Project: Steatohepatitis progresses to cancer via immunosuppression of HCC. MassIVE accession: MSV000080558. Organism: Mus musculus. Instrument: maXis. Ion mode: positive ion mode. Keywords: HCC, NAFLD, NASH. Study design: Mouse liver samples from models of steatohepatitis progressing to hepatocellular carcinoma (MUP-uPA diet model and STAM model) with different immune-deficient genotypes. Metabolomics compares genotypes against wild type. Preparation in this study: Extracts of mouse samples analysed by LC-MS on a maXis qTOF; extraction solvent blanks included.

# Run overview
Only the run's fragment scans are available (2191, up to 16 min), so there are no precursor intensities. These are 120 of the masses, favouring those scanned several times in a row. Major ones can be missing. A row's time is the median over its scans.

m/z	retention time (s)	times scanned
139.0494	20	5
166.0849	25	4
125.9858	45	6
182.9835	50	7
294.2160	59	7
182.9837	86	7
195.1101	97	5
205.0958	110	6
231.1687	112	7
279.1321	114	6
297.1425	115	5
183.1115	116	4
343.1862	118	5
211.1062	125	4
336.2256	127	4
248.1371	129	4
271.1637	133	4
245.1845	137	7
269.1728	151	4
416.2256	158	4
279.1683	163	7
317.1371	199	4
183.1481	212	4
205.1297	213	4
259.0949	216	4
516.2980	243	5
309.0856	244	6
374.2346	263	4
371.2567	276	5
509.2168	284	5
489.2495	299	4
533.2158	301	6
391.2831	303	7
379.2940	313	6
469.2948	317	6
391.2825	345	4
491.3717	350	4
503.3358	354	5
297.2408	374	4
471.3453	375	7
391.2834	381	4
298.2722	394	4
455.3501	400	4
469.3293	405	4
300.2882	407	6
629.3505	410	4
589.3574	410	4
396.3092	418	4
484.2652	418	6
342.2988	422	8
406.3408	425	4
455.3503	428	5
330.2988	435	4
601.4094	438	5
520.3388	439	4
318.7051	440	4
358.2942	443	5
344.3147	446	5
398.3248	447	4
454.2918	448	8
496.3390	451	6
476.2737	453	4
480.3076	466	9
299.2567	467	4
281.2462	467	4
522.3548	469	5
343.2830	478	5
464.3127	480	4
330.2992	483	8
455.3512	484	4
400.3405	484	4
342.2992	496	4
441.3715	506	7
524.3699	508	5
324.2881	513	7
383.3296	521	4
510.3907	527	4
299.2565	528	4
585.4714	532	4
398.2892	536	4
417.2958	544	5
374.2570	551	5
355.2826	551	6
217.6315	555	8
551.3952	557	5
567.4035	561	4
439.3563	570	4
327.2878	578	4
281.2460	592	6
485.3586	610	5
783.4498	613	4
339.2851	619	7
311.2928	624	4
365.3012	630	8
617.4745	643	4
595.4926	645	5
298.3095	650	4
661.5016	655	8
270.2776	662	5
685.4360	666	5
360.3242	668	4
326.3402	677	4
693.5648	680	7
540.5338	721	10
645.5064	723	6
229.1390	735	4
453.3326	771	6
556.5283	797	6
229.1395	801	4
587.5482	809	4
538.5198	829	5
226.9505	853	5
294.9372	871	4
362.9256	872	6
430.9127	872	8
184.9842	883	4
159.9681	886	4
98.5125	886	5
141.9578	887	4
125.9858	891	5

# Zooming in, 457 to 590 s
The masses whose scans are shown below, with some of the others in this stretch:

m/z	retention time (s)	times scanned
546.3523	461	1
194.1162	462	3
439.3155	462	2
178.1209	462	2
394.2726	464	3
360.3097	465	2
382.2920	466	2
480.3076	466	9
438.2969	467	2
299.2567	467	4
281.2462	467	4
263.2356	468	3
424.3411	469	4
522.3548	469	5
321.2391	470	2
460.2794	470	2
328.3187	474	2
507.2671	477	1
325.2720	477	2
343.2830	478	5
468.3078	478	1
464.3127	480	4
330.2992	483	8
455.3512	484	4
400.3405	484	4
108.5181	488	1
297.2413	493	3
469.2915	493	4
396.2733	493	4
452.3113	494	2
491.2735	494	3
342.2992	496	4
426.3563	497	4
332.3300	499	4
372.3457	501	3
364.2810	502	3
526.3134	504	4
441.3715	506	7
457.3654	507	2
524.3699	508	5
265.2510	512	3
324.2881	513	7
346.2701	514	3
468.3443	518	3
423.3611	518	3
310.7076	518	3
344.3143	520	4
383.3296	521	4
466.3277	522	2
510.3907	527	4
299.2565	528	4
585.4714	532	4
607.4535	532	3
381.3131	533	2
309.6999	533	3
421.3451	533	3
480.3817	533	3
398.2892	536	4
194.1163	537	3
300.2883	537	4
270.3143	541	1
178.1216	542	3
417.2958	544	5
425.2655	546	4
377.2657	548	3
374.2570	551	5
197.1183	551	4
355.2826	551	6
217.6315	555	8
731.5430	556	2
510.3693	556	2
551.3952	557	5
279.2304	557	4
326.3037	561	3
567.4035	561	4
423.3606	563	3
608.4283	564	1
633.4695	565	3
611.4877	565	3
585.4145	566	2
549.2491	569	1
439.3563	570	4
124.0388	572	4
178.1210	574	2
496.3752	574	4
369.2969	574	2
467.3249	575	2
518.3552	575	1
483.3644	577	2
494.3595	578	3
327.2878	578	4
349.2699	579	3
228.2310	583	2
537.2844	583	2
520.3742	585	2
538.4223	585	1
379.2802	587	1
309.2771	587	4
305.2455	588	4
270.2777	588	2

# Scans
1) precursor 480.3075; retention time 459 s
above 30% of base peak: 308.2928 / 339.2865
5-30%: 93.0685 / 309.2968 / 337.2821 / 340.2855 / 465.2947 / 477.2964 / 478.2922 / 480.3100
Fragments are those of a lysophosphatidylethanolamine. Mass fits LPE 18:1, C23H46NO7P, as [M+H]+. The chain is known only by its carbons and double bonds.
Peaks: 480.3100 C23H47NO7P+ (precursor); 340.2855 C20H38NO3+; 339.2865 C21H39O3+; 337.2821 C18H42O3P+; 308.2928 C20H38NO+; 93.0685 C7H9+

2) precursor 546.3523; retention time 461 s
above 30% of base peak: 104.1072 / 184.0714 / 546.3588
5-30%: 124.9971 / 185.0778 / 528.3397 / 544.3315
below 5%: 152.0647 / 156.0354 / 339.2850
A weak lead: LPC 20:3, C28H52NO7P, [M+H]+.
Peaks: 546.3588 C28H53NO7P+ (precursor); 528.3397 C28H51NO6P+; 339.2850 C21H39O3+; 184.0714 C5H15NO4P+; 104.1072 C5H14NO+

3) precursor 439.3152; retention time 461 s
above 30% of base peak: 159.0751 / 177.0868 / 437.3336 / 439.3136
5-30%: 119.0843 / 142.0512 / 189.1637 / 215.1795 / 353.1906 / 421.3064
Ion formula probably C27H44NaO3+. This ion alone may not settle the call.

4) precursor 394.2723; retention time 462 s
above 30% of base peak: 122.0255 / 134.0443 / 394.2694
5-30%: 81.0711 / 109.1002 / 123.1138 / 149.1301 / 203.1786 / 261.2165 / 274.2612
The ion is C23H40NO2S+. A better scan would help confirm this.

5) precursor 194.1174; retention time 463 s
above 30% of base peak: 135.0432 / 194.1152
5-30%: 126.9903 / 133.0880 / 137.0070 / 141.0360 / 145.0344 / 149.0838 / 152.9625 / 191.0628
The ion is C11H16NO2+. A better scan would help confirm this.

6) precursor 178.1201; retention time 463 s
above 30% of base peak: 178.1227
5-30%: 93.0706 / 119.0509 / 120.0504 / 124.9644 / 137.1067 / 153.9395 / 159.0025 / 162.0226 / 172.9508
Ion formula probably C11H16NO+. A better scan would help confirm this.

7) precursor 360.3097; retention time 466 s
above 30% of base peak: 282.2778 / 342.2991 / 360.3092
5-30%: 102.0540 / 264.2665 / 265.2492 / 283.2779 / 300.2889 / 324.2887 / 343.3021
C20H41NO4, [M+H]+: Cer 20:0;O3 or an isomer (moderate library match). Only the total of carbons and double bonds is known.
Peaks: 360.3092 C20H42NO4+ (precursor); 342.2991 C20H40NO3+; 324.2887 C20H38NO2+; 300.2889 C18H38NO2+; 282.2778 C18H36NO+; 265.2492 C18H33O+; 264.2665 C18H34N+; 102.0540 C4H8NO2+

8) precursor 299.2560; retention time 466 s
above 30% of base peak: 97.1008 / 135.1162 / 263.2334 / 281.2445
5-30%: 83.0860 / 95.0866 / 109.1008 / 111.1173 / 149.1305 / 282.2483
The ion is C18H35O3+.
Peaks: 281.2445 C18H33O2+; 263.2334 C18H31O+; 149.1305 C11H17+; 135.1162 C10H15+; 111.1173 C8H15+; 109.1008 C8H13+; 97.1008 C7H13+; 95.0866 C7H11+; 83.0860 C6H11+

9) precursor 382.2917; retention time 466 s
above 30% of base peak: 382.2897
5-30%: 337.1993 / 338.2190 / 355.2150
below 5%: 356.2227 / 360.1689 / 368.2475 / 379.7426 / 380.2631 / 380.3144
Appears at about the same time as scan 7, and the two masses fit one molecule, C20H41NO4, as [M+H]+ there and [M+Na]+ here. So this ion is probably C20H41NNaO4+.

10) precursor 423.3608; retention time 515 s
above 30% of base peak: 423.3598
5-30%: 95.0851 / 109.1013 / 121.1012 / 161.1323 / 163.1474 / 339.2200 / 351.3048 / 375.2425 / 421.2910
Ion formula probably C30H47O+.

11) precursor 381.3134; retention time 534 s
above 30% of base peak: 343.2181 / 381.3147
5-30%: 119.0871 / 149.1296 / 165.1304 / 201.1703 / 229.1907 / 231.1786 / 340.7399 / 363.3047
Ion formula probably C27H41O+. A better scan would help confirm this. Much of the strong signal is not assigned to this ion.

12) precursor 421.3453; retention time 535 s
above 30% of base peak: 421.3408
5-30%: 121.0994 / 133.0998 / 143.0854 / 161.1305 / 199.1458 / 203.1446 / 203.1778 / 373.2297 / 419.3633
Ion formula probably C30H45O+.

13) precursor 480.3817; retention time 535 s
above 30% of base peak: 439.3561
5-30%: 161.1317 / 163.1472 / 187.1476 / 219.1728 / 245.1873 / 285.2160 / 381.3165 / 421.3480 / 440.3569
Ion formula probably C32H50NO2+. This ion alone may not settle the call.
Peaks: 439.3561 C30H47O2+; 421.3480 C30H45O+; 381.3165 C27H41O+; 245.1873 C17H25O+; 219.1728 C15H23O+; 187.1476 C14H19+; 163.1472 C12H19+; 161.1317 C12H17+

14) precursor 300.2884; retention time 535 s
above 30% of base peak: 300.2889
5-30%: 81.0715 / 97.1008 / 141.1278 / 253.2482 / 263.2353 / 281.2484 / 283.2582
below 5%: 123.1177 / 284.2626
The ion is C18H38NO2+.

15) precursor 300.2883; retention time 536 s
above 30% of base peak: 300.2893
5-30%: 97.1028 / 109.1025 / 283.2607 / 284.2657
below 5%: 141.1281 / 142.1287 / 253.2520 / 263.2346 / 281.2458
The ion is C18H38NO2+.

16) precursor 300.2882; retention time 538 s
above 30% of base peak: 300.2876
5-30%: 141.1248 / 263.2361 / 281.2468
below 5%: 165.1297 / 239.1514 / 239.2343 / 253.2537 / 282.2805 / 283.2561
The ion is C18H38NO2+.

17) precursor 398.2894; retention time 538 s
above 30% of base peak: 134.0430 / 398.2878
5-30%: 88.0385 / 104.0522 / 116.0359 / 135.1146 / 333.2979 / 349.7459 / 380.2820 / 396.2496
A weak lead: FA 18:1 amide of aspartic acid, C22H39NO5, [M+H]+.
Peaks: 398.2878 C22H40NO5+ (precursor); 134.0430 C4H8NO4+; 88.0385 C3H6NO2+

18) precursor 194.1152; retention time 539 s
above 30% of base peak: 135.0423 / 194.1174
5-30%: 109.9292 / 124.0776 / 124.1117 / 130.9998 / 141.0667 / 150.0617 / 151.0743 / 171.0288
Ion formula probably C11H16NO2+. A better scan would help confirm this.

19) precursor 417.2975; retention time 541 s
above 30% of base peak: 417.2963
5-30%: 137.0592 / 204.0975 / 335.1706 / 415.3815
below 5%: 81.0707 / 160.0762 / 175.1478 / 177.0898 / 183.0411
By mass alone: 81.0707 C6H9+.

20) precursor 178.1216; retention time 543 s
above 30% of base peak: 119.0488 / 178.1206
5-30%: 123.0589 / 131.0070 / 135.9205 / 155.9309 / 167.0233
Ion formula probably C11H16NO+.

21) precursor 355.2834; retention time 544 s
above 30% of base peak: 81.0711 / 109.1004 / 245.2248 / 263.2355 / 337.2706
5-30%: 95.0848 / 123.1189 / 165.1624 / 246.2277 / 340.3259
A weak lead: MG 18:2, C21H38O4, [M+H]+. A better scan would help confirm this.
Peaks: 337.2706 C21H37O3+; 263.2355 C18H31O+; 245.2248 C18H29+; 165.1624 C12H21+; 109.1004 C8H13+; 95.0848 C7H11+; 81.0711 C6H9+

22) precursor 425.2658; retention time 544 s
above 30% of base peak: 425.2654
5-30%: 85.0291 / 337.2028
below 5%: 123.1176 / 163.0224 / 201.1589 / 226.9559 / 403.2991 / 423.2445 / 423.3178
Ion formula probably C25H38NaO4+. This ion alone may not settle the call.

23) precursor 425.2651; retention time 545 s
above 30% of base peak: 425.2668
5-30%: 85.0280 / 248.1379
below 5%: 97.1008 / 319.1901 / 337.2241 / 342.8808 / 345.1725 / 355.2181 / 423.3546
The ion is C25H38NaO4+. This ion alone may not settle the call.

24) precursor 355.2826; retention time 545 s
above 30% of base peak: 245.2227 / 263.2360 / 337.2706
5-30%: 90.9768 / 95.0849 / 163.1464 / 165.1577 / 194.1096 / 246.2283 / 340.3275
Likely the lipid MG 18:2 (C21H38O4, [M+H]+).
Peaks: 337.2706 C21H37O3+; 263.2360 C18H31O+; 163.1464 C12H19+; 95.0849 C7H11+

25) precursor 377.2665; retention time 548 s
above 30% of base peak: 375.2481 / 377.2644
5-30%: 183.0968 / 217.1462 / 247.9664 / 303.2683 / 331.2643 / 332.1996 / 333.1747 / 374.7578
Comes out with scan 24, and the two masses fit one molecule, C21H38O4, as [M+H]+ there and [M+Na]+ here. The ion is then C21H38NaO4+.

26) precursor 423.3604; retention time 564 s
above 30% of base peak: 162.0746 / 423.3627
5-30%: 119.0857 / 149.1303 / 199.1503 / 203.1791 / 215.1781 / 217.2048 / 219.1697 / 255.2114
Ion formula probably C30H47O+. A better scan would help confirm this. Much of the strong signal is not assigned to this ion.

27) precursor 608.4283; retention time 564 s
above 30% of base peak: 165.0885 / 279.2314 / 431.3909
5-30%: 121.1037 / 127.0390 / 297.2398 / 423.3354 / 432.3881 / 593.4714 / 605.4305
Ion formula probably C38H58NO5+. This ion alone may not settle the call.
Peaks: 431.3909 C29H51O2+; 297.2398 C18H33O3+; 279.2314 C18H31O2+; 127.0390 C6H7O3+

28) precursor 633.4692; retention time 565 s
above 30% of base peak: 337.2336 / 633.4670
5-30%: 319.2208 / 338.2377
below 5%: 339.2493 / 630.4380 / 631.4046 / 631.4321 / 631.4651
Ion formula probably C36H66NaO7+.
Peaks: 633.4670 C36H66NaO7+ (precursor); 319.2208 C18H32NaO3+
Structure candidates for C36H66O7 [M+Na]+, most likely first: CCCCCC=CCC(O)C(O)CCCCCCCC(=O)OC(CCCCCCCC(=O)O)C(O)CC=CCCCCC (in silico) (6%); CCCCCC=CCC(O)C(O)CCCCCCCC(=O)OC(CC=CCCCCC)C(O)CCCCCCCC(=O)O (in silico) (3%); CCCCCCC(O)CC=CCCCCCCC(O)C(=O)OC(CCCCCCC=CCC(O)CCCCCC)C(=O)O (in silico) (3%); other (88%)

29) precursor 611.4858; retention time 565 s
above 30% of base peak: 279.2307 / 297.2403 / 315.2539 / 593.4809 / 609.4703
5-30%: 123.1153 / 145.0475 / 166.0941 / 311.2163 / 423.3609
Ion formula probably C36H67O7+. A better scan would help confirm this.
Peaks: 593.4809 C36H65O6+; 315.2539 C18H35O4+; 297.2403 C18H33O3+; 279.2307 C18H31O2+; 145.0475 C6H9O4+; 123.1153 C9H15+
Structure candidates for C36H66O7 [M+H]+, most likely first: CCCCCCCCCCCCC(O)C1CCC(C(O)CCC(O)CCCCCCCCC(O)CC2=CC(C)OC2=O)O1 (7%); CCCCCCCCCCCOCC1CCC(O)C(OCCCCCCCCCCCCC(O)CC2=CC(C)OC2=O)O1 (3%); other (90%)

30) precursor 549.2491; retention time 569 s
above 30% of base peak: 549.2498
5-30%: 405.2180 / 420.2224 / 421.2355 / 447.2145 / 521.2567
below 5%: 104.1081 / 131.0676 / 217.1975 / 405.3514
Neutral losses: CO to 521.2567. By mass alone: 104.1081 C5H14NO+.

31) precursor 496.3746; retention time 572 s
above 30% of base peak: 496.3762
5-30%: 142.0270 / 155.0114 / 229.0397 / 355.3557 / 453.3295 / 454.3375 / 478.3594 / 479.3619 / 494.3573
Ion formula probably C25H55NO6P+. A better scan would help confirm this.
Peaks: 496.3762 C25H55NO6P+ (precursor); 478.3594 C25H53NO5P+; 453.3295 C23H50O6P+; 355.3557 C23H47O2+

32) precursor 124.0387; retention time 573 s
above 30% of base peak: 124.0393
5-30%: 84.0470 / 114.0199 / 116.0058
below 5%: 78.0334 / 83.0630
Ion C6H6NO2+, likely [M+H]+ of C6H5NO2; structure open.

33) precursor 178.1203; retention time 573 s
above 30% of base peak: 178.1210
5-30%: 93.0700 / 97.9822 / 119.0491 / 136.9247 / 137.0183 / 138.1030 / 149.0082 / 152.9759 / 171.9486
The ion is C11H16NO+. A better scan would help confirm this.

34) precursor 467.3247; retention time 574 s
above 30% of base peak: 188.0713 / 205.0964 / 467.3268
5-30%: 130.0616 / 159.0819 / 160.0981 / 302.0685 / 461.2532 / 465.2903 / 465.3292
A weak lead: FA 18:2 amide of tryptophan, C29H42N2O3, [M+H]+.
Peaks: 467.3268 C29H43N2O3+ (precursor); 205.0964 C11H13N2O2+; 188.0713 C11H10NO2+

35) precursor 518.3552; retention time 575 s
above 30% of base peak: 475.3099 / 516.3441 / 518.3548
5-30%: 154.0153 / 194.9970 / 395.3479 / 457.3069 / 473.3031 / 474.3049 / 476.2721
Ion formula probably C25H54NNaO6P+. This ion alone may not settle the call.

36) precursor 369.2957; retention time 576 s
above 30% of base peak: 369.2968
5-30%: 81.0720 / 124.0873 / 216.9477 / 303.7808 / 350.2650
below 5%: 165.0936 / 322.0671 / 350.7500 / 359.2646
Ion formula probably C22H41O4+. A better scan would help confirm this.

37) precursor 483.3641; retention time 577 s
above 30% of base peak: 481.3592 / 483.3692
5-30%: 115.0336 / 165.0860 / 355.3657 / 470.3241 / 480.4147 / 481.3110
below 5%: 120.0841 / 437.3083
No annotation.

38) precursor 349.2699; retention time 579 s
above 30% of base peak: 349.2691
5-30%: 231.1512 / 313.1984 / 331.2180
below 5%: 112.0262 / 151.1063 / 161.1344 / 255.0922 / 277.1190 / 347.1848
The ion is C20H38NaO3+. This ion alone may not settle the call.

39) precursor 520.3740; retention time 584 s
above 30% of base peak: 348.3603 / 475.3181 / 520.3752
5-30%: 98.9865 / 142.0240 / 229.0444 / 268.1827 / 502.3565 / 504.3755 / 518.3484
Ion formula probably C27H55NO6P+. A better scan would help confirm this.

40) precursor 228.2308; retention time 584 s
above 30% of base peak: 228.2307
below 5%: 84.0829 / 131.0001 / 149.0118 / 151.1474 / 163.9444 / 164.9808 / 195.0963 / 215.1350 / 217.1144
Ion formula probably C14H30NO+. A better scan would help confirm this.

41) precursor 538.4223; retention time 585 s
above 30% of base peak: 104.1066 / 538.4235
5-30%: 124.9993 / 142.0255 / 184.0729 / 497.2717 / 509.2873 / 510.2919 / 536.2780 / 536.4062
The ion is C28H61NO6P+. A better scan would help confirm this.

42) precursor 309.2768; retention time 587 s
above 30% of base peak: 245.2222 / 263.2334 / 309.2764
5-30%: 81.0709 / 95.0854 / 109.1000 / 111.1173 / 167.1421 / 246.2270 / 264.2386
The ion is C20H37O2+. A better scan would help confirm this.
Peaks: 309.2764 C20H37O2+ (precursor); 263.2334 C18H31O+; 167.1421 C11H19O+; 111.1173 C8H15+; 109.1000 C8H13+; 95.0854 C7H11+; 81.0709 C6H9+

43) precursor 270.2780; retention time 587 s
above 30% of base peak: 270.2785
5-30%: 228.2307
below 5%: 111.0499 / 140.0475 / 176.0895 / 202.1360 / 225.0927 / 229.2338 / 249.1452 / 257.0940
The ion is C17H36NO+.

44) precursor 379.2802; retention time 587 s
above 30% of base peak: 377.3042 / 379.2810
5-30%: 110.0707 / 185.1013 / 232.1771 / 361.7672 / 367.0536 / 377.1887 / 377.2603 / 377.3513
The ion is C21H40NaO4+. This ion alone may not settle the call.

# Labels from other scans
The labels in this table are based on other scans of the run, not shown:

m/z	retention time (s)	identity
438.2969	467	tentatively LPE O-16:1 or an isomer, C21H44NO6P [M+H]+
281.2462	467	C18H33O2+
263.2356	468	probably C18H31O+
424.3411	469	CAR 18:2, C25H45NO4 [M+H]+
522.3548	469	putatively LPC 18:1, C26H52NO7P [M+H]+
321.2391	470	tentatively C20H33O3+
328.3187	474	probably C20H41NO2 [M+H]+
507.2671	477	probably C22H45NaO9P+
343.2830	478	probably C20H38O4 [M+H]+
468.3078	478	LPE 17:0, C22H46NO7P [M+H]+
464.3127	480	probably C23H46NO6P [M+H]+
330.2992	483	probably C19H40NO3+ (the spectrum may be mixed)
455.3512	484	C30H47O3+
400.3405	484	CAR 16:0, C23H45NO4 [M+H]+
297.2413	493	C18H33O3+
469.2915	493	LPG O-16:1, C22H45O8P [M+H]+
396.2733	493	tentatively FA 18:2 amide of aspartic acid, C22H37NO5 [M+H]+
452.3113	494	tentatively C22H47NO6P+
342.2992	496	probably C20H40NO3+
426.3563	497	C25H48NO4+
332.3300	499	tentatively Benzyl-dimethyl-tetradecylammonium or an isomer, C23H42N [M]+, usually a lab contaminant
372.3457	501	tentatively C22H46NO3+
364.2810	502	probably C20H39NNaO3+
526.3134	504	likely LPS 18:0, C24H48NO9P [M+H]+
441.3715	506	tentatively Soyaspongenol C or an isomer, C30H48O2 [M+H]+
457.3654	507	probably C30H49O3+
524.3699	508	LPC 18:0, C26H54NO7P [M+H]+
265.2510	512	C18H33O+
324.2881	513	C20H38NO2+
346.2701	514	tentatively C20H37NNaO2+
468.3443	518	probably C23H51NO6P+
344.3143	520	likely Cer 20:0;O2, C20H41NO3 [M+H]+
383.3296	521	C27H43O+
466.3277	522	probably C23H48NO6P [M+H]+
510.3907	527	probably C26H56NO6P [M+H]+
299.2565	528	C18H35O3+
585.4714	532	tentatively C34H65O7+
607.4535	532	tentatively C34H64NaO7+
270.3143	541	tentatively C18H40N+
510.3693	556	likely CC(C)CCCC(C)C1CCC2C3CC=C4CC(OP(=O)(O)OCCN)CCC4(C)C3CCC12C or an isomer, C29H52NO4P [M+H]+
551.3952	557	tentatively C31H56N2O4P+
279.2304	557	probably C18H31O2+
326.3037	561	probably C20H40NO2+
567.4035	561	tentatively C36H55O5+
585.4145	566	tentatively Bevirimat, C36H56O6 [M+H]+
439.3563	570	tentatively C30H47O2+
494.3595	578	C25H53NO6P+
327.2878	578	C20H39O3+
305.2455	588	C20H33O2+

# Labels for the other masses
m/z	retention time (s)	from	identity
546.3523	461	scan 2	tentatively LPC 20:3, C28H52NO7P [M+H]+
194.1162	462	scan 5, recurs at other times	probably C11H16NO2+ (perhaps background, or a peak's tail)
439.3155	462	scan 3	tentatively C27H44NaO3+
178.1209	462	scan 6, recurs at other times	tentatively C11H16NO+ (perhaps background, or a peak's tail)
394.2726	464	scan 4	probably C23H40NO2S+
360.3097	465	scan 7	tentatively Cer 20:0;O3 or an isomer, C20H41NO4 [M+H]+
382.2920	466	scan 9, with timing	probably [M+Na]+ of the molecule that gives 360.3097 (tentatively Cer 20:0;O3 or an isomer)
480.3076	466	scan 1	LPE 18:1, C23H46NO7P [M+H]+
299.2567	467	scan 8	C18H35O3+
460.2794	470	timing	probably [M+Na]+ of the molecule that gives 438.2969 (tentatively LPE O-16:1 or an isomer)
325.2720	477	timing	probably [M+H-H2O]+ of the molecule that gives 343.2830 (C20H38O4)
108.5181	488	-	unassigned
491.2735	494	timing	probably [M+Na]+ of the molecule that gives 469.2915 (LPG O-16:1)
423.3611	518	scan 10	tentatively C30H47O+
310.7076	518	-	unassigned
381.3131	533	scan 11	tentatively C27H41O+ (the spectrum may be mixed)
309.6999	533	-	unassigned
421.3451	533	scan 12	tentatively C30H45O+
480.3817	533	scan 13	tentatively C32H50NO2+
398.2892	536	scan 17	tentatively FA 18:1 amide of aspartic acid, C22H39NO5 [M+H]+
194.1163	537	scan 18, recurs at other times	tentatively C11H16NO2+ (perhaps background, or a peak's tail)
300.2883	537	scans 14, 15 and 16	probably C18H38NO2+
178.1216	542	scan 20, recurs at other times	tentatively C11H16NO+ (perhaps background, or a peak's tail)
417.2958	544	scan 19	unassigned
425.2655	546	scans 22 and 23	tentatively C25H38NaO4+
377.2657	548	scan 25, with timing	probably [M+Na]+ of the molecule that gives 355.2826 (likely MG 18:2)
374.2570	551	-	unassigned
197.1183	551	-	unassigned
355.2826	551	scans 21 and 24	likely MG 18:2, C21H38O4 [M+H]+
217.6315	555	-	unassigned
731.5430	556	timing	probably [2M+Na]+ of the molecule that gives 355.2826 (likely MG 18:2)
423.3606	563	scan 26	tentatively C30H47O+ (the spectrum may be mixed)
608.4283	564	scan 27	tentatively C38H58NO5+
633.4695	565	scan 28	tentatively C36H66NaO7+
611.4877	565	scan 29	tentatively C36H67O7+
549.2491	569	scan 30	unassigned
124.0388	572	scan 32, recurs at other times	probably C6H5NO2 [M+H]+ (perhaps background, or a peak's tail)
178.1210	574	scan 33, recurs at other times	probably C11H16NO+ (perhaps background, or a peak's tail)
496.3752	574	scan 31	tentatively C25H55NO6P+
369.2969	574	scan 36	tentatively C22H41O4+
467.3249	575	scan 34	tentatively FA 18:2 amide of tryptophan, C29H42N2O3 [M+H]+
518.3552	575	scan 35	tentatively C25H54NNaO6P+
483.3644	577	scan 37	unassigned
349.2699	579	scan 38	probably C20H38NaO3+
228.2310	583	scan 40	tentatively C14H30NO+
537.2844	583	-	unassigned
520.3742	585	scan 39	tentatively C27H55NO6P+
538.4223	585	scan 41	probably C28H61NO6P+
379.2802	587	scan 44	probably C21H40NaO4+
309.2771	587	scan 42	probably C20H37O2+
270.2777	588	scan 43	probably C17H36NO+

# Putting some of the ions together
- At 465 s, 2 masses probably come from one molecule, tentatively Cer 20:0;O3 or an isomer (C20H41NO4): 360.3097 [M+H]+ and 382.2920 [M+Na]+.
- At 467 s, 2 masses probably come from one molecule, tentatively LPE O-16:1 or an isomer (C21H44NO6P): 438.2969 [M+H]+ and 460.2794 [M+Na]+.
- At 478 s, 2 masses probably come from one molecule, C20H38O4: 343.2830 [M+H]+ and 325.2720 [M+H-H2O]+.
- At 493 s, 2 masses probably come from one molecule, LPG O-16:1 (C22H45O8P): 469.2915 [M+H]+ and 491.2735 [M+Na]+.
- At 551 s, 3 masses probably come from one molecule, likely MG 18:2 (C21H38O4): 355.2826 [M+H]+, 377.2657 [M+Na]+ and 731.5430 [2M+Na]+.